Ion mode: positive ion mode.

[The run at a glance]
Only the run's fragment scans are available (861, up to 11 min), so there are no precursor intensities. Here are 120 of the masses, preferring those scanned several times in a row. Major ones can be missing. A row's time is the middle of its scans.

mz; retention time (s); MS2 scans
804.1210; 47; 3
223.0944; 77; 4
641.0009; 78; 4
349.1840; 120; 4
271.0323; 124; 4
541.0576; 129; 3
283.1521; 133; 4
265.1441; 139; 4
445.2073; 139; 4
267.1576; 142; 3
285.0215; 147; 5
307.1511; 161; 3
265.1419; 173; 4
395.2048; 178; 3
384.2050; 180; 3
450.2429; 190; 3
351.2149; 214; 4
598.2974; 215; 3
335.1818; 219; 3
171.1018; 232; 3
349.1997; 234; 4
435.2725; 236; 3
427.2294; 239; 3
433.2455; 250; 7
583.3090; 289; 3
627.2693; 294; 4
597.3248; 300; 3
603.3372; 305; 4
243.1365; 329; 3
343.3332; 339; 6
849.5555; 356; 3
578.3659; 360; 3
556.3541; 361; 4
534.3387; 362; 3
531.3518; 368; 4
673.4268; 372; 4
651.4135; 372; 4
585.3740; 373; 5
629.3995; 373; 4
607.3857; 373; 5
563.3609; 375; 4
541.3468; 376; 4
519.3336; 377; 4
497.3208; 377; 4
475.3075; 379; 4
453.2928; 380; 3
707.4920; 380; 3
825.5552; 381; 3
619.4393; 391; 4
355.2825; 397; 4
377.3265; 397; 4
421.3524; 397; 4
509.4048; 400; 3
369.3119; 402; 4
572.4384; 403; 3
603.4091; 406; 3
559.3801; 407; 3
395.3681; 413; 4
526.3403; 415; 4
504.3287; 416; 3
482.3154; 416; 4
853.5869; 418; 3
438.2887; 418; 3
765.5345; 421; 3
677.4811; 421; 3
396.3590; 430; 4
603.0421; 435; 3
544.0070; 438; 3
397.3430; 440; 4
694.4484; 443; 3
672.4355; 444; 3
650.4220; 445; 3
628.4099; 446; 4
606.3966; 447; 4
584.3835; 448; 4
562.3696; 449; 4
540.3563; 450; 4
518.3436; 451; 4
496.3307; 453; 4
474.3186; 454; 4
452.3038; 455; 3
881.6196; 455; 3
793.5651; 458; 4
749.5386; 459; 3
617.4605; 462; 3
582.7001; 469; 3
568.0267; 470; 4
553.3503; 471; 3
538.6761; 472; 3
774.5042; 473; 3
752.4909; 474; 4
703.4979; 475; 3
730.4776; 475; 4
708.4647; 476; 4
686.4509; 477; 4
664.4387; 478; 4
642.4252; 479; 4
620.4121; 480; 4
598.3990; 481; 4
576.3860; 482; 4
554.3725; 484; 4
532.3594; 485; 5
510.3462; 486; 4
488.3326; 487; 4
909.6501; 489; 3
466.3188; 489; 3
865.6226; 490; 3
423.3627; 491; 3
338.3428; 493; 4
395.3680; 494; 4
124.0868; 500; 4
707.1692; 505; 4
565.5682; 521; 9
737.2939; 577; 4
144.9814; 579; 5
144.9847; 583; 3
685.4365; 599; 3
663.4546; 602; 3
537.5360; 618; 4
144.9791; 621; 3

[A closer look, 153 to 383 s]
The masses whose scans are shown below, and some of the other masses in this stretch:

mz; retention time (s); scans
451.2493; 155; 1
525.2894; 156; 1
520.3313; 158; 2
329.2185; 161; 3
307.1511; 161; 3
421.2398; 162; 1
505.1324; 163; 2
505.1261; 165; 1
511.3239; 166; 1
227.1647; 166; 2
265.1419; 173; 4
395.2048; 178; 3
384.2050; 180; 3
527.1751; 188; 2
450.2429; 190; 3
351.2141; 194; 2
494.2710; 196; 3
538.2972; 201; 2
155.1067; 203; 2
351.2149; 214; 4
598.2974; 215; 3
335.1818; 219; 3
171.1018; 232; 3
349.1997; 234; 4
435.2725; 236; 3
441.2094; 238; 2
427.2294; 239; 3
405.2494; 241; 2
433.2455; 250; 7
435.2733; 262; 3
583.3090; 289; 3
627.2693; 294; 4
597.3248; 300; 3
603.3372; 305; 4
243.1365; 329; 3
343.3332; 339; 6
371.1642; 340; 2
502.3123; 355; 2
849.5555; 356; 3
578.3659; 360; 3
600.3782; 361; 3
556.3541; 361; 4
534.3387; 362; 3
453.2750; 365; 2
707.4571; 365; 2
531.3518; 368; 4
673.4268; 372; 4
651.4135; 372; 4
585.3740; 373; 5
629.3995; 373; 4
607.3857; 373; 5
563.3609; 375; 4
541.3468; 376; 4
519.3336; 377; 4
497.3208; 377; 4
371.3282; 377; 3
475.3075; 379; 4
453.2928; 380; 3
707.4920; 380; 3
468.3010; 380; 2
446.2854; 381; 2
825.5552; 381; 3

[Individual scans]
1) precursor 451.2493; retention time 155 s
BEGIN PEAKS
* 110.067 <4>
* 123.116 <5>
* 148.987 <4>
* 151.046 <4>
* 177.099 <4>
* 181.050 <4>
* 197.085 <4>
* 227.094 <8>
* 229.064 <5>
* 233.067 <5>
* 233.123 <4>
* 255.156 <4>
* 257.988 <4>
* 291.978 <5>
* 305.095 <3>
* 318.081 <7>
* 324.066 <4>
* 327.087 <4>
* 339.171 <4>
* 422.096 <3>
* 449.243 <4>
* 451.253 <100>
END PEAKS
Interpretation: Tentative composition C19H40NaO10+. This ion alone may not settle the call.

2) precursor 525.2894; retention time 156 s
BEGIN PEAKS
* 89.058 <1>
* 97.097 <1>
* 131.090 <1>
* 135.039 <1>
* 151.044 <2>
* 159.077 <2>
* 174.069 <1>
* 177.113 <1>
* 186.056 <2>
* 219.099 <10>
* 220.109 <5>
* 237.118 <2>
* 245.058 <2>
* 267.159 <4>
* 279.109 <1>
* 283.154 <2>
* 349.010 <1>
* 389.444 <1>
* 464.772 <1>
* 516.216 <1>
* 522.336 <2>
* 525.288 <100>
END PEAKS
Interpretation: Tentative composition C22H46NaO12+. This ion alone may not settle the call.

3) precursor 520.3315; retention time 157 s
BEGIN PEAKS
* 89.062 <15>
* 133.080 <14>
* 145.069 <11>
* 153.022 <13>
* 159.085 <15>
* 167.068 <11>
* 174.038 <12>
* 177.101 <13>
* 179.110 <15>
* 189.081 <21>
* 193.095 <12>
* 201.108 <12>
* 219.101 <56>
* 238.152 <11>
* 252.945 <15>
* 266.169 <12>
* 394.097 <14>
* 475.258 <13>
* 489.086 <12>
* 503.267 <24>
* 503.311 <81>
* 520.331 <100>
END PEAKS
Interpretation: Ion formula C22H50NO12+; adduct and structure open. A better scan would help confirm this.

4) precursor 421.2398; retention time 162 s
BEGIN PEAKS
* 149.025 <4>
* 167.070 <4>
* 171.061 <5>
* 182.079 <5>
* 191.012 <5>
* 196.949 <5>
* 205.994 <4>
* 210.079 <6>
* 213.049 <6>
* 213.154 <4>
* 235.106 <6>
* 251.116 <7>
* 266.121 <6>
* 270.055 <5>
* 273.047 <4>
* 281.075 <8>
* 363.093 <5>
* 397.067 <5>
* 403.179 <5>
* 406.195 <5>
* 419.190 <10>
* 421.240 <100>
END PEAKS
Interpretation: Tentative composition C18H38NaO9+. This ion alone may not settle the call.

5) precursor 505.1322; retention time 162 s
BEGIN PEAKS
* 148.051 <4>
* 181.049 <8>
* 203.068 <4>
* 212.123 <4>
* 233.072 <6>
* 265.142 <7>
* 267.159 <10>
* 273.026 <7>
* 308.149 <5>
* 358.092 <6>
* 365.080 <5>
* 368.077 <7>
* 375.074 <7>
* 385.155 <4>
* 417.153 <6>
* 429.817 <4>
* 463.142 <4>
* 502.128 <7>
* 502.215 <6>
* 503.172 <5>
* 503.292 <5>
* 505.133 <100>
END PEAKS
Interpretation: Tentative composition C22H26NaO12+. A better scan would help confirm this.

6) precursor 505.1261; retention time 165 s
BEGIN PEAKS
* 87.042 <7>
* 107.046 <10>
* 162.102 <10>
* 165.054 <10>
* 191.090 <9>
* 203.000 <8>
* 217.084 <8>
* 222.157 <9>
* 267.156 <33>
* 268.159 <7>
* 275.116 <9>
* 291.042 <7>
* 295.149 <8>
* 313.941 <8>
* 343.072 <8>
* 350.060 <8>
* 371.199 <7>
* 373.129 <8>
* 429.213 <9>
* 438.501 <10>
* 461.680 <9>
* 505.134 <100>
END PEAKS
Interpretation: Mass differences fit C6H10O5 to 343.072. Fragments with one fitting formula: 162.102 C9H12N3+. Formula: undetermined. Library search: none.

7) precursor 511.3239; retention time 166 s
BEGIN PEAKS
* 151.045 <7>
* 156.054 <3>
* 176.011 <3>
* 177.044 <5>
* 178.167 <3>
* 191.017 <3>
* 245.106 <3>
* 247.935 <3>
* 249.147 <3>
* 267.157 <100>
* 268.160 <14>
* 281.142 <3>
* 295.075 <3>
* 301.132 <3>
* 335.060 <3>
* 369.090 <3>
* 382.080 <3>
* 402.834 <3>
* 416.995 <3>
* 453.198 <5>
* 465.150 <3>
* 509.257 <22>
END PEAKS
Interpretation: Ion formula C26H48NaO8+; adduct and structure open. A better scan would help confirm this.
Peak formulas, by exact mass:
267.157 = C13H24NaO4+

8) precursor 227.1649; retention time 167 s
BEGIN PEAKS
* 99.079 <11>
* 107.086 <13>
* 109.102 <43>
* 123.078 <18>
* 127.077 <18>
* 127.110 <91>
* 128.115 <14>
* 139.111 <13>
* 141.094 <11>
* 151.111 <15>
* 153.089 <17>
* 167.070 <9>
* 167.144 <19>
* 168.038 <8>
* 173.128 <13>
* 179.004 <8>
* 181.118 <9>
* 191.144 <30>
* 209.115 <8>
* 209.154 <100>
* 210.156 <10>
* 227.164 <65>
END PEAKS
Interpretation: Ion formula C13H23O3+; adduct and structure open. A better scan would help confirm this.

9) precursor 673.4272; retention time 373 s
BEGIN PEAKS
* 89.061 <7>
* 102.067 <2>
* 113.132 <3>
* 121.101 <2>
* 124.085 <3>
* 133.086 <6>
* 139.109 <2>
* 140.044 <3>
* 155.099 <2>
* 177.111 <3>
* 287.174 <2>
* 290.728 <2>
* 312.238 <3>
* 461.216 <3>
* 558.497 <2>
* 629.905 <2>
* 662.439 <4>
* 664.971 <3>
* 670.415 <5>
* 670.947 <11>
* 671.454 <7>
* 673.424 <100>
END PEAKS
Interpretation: Fragments with one fitting formula: 133.086 C6H13O3+, 121.101 C9H13+, 113.132 C8H17+. Formula: undetermined. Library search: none.

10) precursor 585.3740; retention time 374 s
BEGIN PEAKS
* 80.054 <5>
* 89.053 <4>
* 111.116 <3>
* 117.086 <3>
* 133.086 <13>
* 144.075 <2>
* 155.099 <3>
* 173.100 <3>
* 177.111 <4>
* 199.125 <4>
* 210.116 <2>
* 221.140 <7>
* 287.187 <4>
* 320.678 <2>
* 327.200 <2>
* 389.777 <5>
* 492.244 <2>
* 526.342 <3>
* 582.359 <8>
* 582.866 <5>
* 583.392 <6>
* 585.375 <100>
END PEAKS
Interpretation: Tentative composition C33H54NaO7+. A better scan would help confirm this.

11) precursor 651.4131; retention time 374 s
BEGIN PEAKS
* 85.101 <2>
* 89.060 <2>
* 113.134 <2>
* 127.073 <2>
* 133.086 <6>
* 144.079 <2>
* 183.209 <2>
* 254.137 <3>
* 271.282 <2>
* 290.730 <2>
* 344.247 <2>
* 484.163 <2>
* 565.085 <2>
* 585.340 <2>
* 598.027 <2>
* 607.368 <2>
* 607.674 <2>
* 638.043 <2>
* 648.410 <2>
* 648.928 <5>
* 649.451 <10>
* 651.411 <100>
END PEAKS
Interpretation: Fragments with one fitting formula: 133.086 C6H13O3+, 85.101 C6H13+. Formula: undetermined. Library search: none.

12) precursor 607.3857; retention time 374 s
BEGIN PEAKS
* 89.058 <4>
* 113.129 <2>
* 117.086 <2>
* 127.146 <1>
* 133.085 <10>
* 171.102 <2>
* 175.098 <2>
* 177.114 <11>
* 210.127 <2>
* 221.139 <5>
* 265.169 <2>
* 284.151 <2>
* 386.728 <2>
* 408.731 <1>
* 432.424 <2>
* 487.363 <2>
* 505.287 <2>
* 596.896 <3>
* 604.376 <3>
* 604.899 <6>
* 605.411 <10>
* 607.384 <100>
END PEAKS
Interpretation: Fragments with one fitting formula: 171.102 C9H15O3+, 133.085 C6H13O3+. Formula: undetermined. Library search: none.

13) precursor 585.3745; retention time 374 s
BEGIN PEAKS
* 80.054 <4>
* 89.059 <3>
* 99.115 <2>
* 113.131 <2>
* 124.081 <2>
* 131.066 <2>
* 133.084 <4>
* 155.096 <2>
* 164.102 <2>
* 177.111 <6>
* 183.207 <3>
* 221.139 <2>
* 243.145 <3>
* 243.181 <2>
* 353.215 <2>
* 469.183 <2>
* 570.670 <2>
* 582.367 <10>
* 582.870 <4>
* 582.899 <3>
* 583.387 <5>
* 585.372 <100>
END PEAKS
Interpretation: Tentative composition C33H54NaO7+. A better scan would help confirm this.

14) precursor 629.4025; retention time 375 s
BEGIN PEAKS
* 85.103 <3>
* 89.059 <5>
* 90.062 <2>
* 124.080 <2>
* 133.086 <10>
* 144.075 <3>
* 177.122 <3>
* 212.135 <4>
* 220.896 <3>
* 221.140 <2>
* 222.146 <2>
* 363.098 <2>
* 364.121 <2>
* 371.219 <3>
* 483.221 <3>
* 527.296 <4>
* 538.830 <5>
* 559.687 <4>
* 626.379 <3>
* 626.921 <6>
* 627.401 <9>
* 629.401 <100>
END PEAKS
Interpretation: Tentative composition C35H58NaO8+.

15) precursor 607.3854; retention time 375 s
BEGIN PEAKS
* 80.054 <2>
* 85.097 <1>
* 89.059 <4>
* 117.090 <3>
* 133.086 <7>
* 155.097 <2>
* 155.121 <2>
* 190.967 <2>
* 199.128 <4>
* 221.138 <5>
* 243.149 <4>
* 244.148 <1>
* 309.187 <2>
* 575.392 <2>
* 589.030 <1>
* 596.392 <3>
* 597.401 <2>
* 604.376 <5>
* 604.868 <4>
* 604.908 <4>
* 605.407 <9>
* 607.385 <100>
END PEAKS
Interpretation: Fragments with one fitting formula: 133.086 C6H13O3+, 89.059 C4H9O2+. Formula: undetermined. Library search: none.

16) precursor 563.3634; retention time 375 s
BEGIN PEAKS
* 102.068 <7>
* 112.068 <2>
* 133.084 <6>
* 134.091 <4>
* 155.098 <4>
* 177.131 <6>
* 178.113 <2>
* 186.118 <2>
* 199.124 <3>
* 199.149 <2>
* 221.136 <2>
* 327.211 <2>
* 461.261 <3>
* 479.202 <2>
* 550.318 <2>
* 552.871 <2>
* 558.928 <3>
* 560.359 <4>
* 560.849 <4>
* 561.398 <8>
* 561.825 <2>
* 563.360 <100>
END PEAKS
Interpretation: Formula: undetermined. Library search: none.

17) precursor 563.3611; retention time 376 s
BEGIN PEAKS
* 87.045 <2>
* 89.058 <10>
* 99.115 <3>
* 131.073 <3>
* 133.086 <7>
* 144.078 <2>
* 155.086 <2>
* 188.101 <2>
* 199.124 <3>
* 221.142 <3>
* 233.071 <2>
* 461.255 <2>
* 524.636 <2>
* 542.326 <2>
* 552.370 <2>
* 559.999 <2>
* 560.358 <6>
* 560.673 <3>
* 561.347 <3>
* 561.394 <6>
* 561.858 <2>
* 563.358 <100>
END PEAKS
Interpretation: Fragments with one fitting formula: 155.086 C12H11+, 133.086 C6H13O3+. Formula: undetermined. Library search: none.

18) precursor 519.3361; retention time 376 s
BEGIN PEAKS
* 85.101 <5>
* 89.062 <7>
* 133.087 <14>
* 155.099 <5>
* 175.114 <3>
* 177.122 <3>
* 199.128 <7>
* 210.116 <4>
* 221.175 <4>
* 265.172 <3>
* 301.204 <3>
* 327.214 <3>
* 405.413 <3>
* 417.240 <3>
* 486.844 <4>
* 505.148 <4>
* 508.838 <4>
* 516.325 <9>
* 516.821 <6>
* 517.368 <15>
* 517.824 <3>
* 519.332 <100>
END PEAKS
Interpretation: Fragments with one fitting formula: 85.101 C6H13+. Formula: undetermined. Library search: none.

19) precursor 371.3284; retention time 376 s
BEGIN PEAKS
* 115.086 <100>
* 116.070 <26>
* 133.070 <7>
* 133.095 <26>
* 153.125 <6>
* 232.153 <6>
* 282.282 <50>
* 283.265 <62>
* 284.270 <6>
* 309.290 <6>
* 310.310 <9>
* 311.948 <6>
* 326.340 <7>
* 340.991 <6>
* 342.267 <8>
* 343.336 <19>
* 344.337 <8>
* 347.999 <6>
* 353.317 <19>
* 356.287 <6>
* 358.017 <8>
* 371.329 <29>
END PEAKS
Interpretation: Tentative composition C21H43N2O3+. A better scan would help confirm this.

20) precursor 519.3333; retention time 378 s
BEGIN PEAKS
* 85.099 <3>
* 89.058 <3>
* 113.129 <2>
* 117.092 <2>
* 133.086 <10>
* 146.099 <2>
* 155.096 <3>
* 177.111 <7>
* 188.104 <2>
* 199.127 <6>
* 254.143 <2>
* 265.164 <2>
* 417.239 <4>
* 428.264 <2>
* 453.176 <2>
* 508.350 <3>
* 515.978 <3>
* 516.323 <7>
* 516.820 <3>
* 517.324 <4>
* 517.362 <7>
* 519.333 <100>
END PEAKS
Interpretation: Fragments with one fitting formula: 133.086 C6H13O3+. Formula: undetermined. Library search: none.

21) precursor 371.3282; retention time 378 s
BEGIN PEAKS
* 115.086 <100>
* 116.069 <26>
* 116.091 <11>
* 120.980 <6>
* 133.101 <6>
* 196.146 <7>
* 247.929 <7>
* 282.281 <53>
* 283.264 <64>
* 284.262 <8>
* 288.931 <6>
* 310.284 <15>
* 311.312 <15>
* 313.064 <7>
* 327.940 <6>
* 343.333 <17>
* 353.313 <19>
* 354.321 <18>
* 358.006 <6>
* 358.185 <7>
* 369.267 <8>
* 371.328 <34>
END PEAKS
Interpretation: Tentative composition C21H43N2O3+. A better scan would help confirm this.
Peak formulas, by exact mass:
115.086 = C5H11N2O+
133.101 = C10H13+
283.264 = C18H35O2+ (C3H8N2O lost)
343.333 = C20H43N2O2+ (CO lost)
371.328 = precursor

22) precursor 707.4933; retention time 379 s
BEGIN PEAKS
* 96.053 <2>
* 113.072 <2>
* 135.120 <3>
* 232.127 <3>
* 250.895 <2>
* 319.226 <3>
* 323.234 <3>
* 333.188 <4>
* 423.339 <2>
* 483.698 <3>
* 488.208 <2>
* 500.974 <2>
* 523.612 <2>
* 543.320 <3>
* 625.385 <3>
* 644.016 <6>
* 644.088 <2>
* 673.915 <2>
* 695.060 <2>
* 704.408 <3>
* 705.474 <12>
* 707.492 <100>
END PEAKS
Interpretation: Tentative composition C46H69NaO2P+. A better scan would help confirm this.

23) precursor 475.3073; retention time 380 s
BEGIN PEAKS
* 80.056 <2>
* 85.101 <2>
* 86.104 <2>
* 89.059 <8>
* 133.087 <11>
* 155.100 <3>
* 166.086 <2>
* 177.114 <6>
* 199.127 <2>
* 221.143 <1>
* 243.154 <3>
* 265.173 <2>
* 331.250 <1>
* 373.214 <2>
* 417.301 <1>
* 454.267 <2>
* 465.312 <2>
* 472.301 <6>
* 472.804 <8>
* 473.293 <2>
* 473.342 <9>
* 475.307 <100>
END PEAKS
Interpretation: Fragments with one fitting formula: 166.086 C9H12NO2+, 89.059 C4H9O2+, 85.101 C6H13+. Formula: undetermined. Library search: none.

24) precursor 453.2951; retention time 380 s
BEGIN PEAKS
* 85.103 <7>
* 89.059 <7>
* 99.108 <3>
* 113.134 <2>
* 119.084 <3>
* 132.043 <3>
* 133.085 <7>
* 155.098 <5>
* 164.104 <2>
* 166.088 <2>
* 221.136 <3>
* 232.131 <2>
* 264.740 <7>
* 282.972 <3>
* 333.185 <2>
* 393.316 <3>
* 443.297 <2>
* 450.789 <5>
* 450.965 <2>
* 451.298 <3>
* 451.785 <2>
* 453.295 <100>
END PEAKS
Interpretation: Fragments with one fitting formula: 89.059 C4H9O2+. Formula: undetermined. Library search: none.

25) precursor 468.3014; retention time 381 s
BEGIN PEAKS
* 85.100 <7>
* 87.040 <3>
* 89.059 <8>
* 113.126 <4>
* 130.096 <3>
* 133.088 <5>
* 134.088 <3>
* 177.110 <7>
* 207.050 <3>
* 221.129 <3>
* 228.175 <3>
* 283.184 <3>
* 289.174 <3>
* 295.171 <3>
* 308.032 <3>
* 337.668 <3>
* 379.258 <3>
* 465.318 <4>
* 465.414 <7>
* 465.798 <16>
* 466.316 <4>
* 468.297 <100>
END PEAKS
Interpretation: Fragments with one fitting formula: 89.059 C4H9O2+, 85.100 C6H13+. Formula: undetermined. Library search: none.

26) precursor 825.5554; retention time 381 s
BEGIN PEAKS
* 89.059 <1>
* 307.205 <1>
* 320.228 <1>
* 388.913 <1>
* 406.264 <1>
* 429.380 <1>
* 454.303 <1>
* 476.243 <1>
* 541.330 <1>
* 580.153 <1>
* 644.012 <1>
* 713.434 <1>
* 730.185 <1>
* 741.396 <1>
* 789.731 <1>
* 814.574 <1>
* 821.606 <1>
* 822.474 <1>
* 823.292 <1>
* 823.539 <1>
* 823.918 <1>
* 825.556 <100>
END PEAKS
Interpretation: Tentative composition C40H82NaO15+. This ion alone may not settle the call.

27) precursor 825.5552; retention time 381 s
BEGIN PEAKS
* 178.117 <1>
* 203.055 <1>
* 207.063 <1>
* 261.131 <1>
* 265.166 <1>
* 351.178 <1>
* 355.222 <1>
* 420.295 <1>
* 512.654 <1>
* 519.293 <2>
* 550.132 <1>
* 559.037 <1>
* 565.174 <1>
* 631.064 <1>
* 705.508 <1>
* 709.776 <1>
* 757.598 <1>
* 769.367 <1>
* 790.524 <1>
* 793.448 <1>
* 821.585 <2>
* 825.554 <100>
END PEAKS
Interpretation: Tentative composition C40H82NaO15+. This ion alone may not settle the call.

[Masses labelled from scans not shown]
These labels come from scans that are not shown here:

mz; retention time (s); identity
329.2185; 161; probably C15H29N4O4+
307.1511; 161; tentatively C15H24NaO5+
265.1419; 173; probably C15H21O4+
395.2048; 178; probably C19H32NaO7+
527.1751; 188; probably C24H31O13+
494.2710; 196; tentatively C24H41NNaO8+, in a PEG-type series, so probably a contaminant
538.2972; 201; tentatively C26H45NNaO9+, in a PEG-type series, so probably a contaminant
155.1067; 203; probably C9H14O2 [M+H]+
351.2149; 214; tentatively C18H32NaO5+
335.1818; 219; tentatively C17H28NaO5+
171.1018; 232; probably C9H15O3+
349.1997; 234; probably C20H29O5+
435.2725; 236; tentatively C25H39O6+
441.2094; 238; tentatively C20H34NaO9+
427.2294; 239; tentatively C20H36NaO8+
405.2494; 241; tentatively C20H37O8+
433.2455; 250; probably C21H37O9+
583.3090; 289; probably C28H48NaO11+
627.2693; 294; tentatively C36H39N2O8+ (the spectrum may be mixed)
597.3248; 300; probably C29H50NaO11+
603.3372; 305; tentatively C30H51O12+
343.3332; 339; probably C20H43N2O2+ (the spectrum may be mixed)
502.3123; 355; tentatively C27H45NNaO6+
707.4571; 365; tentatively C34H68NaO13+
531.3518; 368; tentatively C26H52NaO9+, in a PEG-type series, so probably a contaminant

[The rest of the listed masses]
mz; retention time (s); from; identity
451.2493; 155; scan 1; tentatively C19H40NaO10+
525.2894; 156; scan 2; tentatively C22H46NaO12+
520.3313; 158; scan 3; probably C22H50NO12+
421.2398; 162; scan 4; tentatively C18H38NaO9+
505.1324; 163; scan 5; tentatively C22H26NaO12+
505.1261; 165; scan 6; unassigned
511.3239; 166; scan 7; probably C26H48NaO8+
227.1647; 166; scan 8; probably C13H23O3+
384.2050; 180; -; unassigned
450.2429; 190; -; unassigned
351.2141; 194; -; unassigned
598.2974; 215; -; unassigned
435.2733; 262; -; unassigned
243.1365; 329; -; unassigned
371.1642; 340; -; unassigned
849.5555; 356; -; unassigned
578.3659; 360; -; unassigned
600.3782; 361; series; likely a PEG-type polymer or detergent, one of a series with steps of C2H4O
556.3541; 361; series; likely a PEG-type polymer or detergent, one of a series with steps of C2H4O
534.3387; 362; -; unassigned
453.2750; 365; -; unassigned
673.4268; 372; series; likely a PEG-type polymer or detergent, one of a series with steps of C2H4O
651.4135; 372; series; likely a PEG-type polymer or detergent, one of a series with steps of C2H4O
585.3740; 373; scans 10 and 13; tentatively C33H54NaO7+, in a PEG-type series, so probably a contaminant
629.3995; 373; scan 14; tentatively C35H58NaO8+, in a PEG-type series, so probably a contaminant
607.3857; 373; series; likely a PEG-type polymer or detergent, one of a series with steps of C2H4O
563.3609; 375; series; likely a PEG-type polymer or detergent, one of a series with steps of C2H4O
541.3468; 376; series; likely a PEG-type polymer or detergent, one of a series with steps of C2H4O
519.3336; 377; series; likely a PEG-type polymer or detergent, one of a series with steps of C2H4O
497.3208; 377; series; likely a PEG-type polymer or detergent, one of a series with steps of C2H4O
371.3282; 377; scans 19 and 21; tentatively C21H43N2O3+
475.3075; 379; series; likely a PEG-type polymer or detergent, one of a series with steps of C2H4O
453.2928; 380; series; likely a PEG-type polymer or detergent, one of a series with steps of C2H4O
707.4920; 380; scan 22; tentatively C46H69NaO2P+
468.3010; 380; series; likely a PEG-type polymer or detergent, one of a series with steps of C2H4O
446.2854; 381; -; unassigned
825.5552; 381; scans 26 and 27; tentatively C40H82NaO15+